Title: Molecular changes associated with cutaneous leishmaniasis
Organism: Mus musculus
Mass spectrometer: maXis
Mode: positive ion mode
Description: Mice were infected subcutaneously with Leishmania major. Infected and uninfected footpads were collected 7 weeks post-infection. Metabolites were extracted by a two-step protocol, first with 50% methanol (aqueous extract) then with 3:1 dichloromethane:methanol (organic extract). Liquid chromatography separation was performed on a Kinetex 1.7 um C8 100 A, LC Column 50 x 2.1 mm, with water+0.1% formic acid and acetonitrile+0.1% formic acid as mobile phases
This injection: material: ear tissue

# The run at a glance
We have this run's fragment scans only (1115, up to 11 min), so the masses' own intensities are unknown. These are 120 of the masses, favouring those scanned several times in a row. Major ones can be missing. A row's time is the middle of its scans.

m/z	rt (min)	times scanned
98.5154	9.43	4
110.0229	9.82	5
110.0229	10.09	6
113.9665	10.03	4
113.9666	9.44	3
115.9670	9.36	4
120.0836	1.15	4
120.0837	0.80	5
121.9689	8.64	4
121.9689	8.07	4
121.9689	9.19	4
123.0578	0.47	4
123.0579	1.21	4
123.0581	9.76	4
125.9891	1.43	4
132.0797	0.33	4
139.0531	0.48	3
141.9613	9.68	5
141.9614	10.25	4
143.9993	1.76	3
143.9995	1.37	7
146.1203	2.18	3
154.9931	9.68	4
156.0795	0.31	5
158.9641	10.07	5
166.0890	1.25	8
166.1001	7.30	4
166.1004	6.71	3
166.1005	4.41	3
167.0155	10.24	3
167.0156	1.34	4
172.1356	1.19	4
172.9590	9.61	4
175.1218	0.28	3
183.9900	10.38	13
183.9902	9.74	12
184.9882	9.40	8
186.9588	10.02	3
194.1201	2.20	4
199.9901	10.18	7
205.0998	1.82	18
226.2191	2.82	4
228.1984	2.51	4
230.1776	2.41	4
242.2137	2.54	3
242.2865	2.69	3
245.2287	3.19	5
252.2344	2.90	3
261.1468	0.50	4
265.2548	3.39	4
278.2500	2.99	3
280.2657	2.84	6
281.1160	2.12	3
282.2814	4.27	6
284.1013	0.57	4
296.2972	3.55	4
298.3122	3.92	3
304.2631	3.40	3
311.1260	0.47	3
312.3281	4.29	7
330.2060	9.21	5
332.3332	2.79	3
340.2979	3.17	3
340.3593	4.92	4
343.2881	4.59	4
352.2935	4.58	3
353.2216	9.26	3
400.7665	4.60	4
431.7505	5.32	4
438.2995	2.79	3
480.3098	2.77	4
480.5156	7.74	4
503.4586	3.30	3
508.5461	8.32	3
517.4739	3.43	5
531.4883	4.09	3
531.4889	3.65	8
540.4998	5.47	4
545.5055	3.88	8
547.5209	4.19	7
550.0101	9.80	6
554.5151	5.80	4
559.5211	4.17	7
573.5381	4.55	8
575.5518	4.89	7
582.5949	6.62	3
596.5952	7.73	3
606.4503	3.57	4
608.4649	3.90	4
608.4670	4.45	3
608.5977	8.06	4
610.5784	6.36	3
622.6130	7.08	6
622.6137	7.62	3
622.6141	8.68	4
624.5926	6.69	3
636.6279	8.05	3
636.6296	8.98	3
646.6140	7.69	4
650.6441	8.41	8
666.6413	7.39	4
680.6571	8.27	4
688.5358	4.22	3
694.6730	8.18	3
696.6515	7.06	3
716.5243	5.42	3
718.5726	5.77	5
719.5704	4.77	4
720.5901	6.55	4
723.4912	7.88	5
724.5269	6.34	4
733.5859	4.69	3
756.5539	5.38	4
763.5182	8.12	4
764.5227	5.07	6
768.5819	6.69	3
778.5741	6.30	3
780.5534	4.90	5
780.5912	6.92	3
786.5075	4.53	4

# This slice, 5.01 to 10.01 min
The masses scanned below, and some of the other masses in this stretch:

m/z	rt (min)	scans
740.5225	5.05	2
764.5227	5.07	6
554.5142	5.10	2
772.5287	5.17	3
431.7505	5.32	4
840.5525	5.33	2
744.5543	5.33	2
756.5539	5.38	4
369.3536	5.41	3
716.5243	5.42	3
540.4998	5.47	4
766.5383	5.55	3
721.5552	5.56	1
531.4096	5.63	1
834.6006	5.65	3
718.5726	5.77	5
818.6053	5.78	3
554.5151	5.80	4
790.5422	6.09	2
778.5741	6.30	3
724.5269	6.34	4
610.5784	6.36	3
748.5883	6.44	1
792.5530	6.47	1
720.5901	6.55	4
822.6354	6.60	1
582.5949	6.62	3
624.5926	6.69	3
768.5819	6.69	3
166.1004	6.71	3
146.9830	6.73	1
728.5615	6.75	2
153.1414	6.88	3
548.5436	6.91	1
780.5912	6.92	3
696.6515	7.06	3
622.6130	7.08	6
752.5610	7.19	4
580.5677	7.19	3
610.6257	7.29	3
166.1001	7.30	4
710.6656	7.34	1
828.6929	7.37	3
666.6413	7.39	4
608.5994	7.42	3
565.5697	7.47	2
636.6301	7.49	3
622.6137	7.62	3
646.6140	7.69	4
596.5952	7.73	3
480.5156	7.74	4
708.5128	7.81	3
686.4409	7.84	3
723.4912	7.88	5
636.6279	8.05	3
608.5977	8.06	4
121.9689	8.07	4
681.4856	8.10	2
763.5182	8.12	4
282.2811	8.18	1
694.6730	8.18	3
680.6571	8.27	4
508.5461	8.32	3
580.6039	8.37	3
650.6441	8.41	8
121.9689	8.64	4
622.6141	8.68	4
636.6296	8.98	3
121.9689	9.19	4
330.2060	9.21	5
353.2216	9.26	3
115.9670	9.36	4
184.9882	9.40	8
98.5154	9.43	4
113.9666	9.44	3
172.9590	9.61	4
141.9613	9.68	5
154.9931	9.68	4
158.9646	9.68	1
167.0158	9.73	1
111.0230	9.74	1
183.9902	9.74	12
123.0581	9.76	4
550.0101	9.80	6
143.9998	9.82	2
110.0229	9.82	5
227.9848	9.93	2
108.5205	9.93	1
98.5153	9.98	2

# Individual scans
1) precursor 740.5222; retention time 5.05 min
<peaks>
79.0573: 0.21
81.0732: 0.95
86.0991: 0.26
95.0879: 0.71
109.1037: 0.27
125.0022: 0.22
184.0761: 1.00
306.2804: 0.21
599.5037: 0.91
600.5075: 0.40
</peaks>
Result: Ion formula C41H75NO8P+; adduct and structure open. A better scan would help confirm this. Much of the strong signal is not assigned to this ion.

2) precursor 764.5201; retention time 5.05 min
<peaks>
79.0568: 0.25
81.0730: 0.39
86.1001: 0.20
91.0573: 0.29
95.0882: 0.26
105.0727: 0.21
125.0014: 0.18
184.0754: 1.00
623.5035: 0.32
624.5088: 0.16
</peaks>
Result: Ion formula C43H75NO8P+; adduct and structure open. A better scan would help confirm this. Much of the strong signal is not assigned to this ion.

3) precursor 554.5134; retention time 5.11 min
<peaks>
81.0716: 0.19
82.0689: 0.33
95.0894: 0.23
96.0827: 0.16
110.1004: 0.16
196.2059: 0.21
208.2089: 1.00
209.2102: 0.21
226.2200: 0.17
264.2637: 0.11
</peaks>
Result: Tentative composition C34H68NO4+. Much of the strong signal is not assigned to this ion.

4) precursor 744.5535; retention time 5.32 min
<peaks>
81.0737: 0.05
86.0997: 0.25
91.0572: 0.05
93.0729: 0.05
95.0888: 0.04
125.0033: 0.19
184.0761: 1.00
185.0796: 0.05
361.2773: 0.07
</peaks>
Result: C41H79NO8P+; most likely C41H78NO8P as [M+H]+. No structure assigned. Confidence 0.95.
Annotated peaks:
m/z 184.0761 C12H10NO+

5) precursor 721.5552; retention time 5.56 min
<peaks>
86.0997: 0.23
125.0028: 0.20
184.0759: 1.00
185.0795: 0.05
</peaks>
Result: Ion formula C39H79NO8P+; adduct and structure open. Confidence 0.96. Likely class: Glycerophospholipids. What was isolated is the M+1 isotope of that ion.

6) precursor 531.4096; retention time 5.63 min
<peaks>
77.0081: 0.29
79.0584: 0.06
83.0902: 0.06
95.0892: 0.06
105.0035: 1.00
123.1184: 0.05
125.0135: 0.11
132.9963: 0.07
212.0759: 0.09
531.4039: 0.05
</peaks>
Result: Ion formula C30H59O5S+; adduct and structure open. A better scan would help confirm this. Much of the strong signal is not assigned to this ion.

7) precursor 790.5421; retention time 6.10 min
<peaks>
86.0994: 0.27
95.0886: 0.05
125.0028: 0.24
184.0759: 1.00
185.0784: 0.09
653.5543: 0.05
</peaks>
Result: Tentative composition C45H77NO8P+. Confidence 0.86.
Annotated peaks:
m/z 653.5543 C43H73O4+ loss of C2H4NO4P
m/z 184.0759 C12H10NO+

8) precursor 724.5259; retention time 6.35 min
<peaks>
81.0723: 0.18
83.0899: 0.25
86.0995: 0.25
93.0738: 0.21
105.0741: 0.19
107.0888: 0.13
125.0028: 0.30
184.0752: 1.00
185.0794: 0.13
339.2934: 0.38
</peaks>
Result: Tentative composition C41H75NO7P+. A better scan would help confirm this. Confidence 0.87.

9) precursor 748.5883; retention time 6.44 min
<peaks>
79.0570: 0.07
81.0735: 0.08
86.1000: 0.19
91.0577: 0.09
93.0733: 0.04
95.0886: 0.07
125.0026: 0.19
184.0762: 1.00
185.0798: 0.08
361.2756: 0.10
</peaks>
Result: [M+H]+ of PC 33:0, C41H82NO8P. A better scan would help confirm this. Confidence 0.90.
Annotated peaks:
m/z 361.2756 C23H37O3+
m/z 184.0762 C12H10NO+

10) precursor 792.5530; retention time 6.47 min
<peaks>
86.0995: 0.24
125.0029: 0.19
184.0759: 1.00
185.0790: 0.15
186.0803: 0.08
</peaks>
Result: Elutes with scan 9, and together they fit one molecule, C41H82NO8P, as [M+H]+ there and [M+2Na-H]+ here. Going by this scan only: Ion formula C45H79NO8P+; adduct and structure open. A better scan would help confirm this. Confidence 0.97.
Annotated peaks:
m/z 184.0759 C12H10NO+

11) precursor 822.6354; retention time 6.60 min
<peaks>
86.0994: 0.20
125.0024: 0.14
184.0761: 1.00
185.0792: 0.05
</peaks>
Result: Probably PC O-40:5, C48H88NO7P, as [M+H]+. Confidence 0.89.
Annotated peaks:
m/z 184.0761 C12H10NO+

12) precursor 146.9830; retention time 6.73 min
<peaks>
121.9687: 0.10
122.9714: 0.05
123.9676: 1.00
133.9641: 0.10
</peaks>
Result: Likely inorganic or metal-containing ion. Confidence 0.80.

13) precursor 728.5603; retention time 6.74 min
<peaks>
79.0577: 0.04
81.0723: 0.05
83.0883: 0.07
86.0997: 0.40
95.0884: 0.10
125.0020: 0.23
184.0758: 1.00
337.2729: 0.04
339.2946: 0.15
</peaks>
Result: Tentative composition C41H79NO7P+. A better scan would help confirm this. Confidence 0.74.
Annotated peaks:
m/z 337.2729 C21H37O3+
m/z 184.0758 C12H10NO+

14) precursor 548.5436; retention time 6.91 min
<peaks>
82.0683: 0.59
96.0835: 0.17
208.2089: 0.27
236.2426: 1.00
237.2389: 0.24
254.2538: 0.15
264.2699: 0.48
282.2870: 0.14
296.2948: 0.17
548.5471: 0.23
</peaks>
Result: Tentative composition C36H70NO2+. Much of the strong signal is not assigned to this ion.

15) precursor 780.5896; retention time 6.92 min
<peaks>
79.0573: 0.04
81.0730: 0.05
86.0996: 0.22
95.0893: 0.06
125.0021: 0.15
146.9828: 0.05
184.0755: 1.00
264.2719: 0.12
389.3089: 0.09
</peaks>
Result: Tentative composition C45H83NO7P+. Confidence 0.88. Likely class: Glycerophospholipids.
Annotated peaks:
m/z 184.0755 C12H10NO+

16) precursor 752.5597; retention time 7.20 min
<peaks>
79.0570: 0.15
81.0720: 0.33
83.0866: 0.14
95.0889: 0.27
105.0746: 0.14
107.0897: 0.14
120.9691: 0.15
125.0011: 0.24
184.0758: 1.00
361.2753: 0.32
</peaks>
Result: Tentative composition C43H79NO7P+. Confidence 0.56.
Annotated peaks:
m/z 361.2753 C23H37O3+
m/z 184.0758 C12H10NO+
m/z 125.0011 C2H6O4P+
m/z 120.9691 C2H2O4P+
m/z 83.0866 C6H11+

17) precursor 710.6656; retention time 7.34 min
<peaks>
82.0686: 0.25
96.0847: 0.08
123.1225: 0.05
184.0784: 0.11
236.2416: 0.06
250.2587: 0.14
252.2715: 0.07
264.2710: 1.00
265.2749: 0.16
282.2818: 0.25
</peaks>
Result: Tentatively the lipid Cer 44:1;O4 (C44H87NO5, [M+H]+). Confidence 0.76.
Annotated peaks:
m/z 282.2818 C18H36NO+
m/z 264.2710 C18H34N+

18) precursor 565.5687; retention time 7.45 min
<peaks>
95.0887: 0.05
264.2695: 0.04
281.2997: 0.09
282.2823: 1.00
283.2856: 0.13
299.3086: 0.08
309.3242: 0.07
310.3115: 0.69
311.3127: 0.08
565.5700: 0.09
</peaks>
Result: [M+H]+ of C36H72N2O2; probably N-[2-(hexadecanoylamino)ethyl]octadecanamide, CCCCCCCCCCCCCCCCCC(=O)NCCNC(=O)CCCCCCCCCCCCCCC or a near isomer. Confidence 0.71.
Annotated peaks:
m/z 565.5700 precursor
m/z 310.3115 C20H40NO+
m/z 309.3242 C20H41N2+
m/z 299.3086 C18H39N2O+
m/z 282.2823 C18H36NO+
m/z 264.2695 C18H34N+

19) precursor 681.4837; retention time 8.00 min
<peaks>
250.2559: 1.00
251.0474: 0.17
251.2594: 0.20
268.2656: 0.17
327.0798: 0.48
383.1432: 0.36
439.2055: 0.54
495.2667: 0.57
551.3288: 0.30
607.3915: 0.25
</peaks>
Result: Tentative composition C42H67NO4P+. What was isolated is the M+1 isotope of that ion. Confidence 0.63.

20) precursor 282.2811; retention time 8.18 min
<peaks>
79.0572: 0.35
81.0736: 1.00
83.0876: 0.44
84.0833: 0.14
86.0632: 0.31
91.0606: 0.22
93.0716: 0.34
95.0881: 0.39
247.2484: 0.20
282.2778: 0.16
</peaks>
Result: No formula scored well. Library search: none.

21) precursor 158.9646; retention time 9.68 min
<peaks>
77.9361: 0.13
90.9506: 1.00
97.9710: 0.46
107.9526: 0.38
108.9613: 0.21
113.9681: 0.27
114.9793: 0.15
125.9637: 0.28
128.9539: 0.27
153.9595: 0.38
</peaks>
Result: Likely salt cluster ion. A better scan would help confirm this. Confidence 0.62.

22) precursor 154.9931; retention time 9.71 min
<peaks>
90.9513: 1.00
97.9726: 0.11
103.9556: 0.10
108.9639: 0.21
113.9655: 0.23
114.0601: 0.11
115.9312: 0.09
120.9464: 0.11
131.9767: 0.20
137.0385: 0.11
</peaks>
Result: Likely inorganic or metal-containing ion. A better scan would help confirm this. Confidence 0.71.

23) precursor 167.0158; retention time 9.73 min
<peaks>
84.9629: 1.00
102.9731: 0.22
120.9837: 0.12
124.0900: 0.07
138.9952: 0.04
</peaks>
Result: Likely inorganic or metal-containing ion. Confidence 0.80.

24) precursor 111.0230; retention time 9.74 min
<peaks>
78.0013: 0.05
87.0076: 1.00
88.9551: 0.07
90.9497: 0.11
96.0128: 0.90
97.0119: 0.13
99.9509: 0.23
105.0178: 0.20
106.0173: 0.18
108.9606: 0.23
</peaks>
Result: No formula scored well. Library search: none.

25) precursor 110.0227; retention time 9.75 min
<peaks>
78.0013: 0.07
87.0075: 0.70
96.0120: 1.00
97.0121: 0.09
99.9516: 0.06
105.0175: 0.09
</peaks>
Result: No formula scored well. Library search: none.

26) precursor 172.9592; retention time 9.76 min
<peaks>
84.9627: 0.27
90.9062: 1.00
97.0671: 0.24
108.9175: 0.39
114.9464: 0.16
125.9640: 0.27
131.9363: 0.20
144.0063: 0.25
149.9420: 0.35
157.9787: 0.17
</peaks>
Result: Likely inorganic or metal-containing ion. A better scan would help confirm this. Confidence 0.78.

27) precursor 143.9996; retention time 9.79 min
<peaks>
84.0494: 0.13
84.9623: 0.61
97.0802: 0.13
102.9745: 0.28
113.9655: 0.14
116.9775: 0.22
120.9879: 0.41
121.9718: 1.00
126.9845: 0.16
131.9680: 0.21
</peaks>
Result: Likely inorganic or metal-containing ion. A better scan would help confirm this. Confidence 0.62.

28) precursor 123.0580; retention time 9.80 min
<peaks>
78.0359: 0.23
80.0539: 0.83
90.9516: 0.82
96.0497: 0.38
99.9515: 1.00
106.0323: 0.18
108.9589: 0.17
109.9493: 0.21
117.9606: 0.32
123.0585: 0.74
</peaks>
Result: Neutral losses: NH3 to 106.0323, CH3NO to 78.0359. No formula scored well. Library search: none.

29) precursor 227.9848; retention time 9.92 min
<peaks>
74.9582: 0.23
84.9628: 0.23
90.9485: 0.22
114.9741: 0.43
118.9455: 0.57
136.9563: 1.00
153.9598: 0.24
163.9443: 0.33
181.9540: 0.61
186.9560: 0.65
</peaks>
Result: Likely inorganic or metal-containing ion. A better scan would help confirm this. Confidence 0.70.

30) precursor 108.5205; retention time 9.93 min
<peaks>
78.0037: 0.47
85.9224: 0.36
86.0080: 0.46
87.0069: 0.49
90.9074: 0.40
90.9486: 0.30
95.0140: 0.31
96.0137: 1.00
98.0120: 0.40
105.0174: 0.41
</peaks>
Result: No formula scored well. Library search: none.

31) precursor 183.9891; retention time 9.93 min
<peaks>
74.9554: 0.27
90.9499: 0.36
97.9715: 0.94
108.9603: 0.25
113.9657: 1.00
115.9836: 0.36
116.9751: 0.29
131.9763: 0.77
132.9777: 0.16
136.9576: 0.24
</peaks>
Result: Likely inorganic or metal-containing ion. Confidence 0.80.

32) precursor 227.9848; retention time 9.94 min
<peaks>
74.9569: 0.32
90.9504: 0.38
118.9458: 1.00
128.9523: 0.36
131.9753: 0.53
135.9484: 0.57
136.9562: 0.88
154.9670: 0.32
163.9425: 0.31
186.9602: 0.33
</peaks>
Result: Likely inorganic or metal-containing ion. A better scan would help confirm this. Confidence 0.68.

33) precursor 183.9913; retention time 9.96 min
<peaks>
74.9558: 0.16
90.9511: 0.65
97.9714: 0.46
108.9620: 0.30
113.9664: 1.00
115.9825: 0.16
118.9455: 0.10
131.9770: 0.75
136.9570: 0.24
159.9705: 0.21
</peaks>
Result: Likely inorganic or metal-containing ion. Confidence 0.80.

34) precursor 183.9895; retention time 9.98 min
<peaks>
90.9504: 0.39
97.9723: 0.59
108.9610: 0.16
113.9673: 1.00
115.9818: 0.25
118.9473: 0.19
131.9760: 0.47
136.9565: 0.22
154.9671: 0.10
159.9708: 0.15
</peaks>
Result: Likely inorganic or metal-containing ion. Confidence 0.80.

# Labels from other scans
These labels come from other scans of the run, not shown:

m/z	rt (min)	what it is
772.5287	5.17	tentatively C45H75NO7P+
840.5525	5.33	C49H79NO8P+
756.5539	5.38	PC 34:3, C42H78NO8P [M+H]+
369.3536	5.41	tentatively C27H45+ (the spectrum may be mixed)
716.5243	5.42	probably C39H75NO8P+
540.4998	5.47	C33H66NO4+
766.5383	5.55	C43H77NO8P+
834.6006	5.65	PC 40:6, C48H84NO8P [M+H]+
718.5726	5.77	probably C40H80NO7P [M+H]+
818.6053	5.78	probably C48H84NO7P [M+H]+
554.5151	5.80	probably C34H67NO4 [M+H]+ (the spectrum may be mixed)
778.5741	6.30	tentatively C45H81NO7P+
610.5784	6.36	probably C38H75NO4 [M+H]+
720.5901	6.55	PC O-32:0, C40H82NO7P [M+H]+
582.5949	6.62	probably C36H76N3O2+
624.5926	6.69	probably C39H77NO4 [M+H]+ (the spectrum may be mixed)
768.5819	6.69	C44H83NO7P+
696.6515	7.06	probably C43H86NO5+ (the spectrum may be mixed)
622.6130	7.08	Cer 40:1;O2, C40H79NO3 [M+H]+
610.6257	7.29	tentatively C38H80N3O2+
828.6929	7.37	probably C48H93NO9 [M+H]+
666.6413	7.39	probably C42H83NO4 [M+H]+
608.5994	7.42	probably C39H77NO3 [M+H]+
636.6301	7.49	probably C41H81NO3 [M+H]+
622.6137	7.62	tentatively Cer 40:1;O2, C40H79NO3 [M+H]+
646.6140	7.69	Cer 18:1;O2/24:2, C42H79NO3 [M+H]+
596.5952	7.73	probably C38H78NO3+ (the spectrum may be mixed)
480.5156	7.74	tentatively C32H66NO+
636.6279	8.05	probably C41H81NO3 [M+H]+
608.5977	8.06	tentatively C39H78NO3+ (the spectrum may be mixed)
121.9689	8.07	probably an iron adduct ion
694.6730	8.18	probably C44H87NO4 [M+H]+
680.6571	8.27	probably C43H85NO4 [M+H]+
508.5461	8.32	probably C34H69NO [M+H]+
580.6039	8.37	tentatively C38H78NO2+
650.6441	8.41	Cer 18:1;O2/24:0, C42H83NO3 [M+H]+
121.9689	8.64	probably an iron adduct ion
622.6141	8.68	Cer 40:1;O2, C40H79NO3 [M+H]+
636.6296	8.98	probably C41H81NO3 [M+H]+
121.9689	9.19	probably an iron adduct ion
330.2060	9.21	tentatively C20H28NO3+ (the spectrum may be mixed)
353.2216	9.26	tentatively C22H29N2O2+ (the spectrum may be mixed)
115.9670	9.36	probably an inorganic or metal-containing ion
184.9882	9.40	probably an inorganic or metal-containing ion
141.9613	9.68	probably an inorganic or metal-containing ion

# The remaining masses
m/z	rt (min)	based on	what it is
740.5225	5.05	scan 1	probably C41H75NO8P+ (the spectrum may be mixed)
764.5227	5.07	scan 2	probably C43H75NO8P+ (the spectrum may be mixed)
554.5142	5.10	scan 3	tentatively C34H68NO4+ (the spectrum may be mixed)
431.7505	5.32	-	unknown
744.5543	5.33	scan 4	probably C41H78NO8P [M+H]+
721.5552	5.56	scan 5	perhaps an isotope peak of C39H79NO8P+
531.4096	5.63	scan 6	probably C30H59O5S+ (the spectrum may be mixed)
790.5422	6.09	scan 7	tentatively C45H77NO8P+
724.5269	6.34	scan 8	tentatively C41H75NO7P+
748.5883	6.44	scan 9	likely PC 33:0, C41H82NO8P [M+H]+
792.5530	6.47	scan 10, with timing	probably C45H79NO8P+, though it may just be [M+2Na-H]+ of the molecule that gives 748.5883 (likely PC 33:0)
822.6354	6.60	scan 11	likely PC O-40:5, C48H88NO7P [M+H]+
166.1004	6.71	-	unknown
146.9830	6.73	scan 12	probably an inorganic or metal-containing ion
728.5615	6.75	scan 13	tentatively C41H79NO7P+
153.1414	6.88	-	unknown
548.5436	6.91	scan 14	tentatively C36H70NO2+ (the spectrum may be mixed)
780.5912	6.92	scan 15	tentatively C45H83NO7P+
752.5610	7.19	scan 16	tentatively C43H79NO7P+
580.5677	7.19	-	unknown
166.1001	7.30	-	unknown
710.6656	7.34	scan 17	tentatively Cer 44:1;O4, C44H87NO5 [M+H]+
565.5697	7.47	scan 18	likely N-[2-(hexadecanoylamino)ethyl]octadecanamide or an isomer, C36H72N2O2 [M+H]+, usually a lab contaminant
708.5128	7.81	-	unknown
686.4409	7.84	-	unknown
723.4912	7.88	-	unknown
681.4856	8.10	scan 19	perhaps an isotope peak of C42H67NO4P+
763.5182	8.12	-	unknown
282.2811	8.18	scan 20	unknown
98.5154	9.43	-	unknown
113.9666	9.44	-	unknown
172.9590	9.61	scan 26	probably an inorganic or metal-containing ion
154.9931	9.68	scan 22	probably an inorganic or metal-containing ion
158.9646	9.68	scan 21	probably a salt cluster ion
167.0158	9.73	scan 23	probably an inorganic or metal-containing ion
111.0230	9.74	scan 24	unknown
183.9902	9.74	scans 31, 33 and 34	probably an inorganic or metal-containing ion
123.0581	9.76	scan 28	unknown
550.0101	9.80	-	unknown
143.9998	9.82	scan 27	probably an inorganic or metal-containing ion
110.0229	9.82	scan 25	unknown
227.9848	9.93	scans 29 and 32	probably an inorganic or metal-containing ion
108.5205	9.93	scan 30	unknown
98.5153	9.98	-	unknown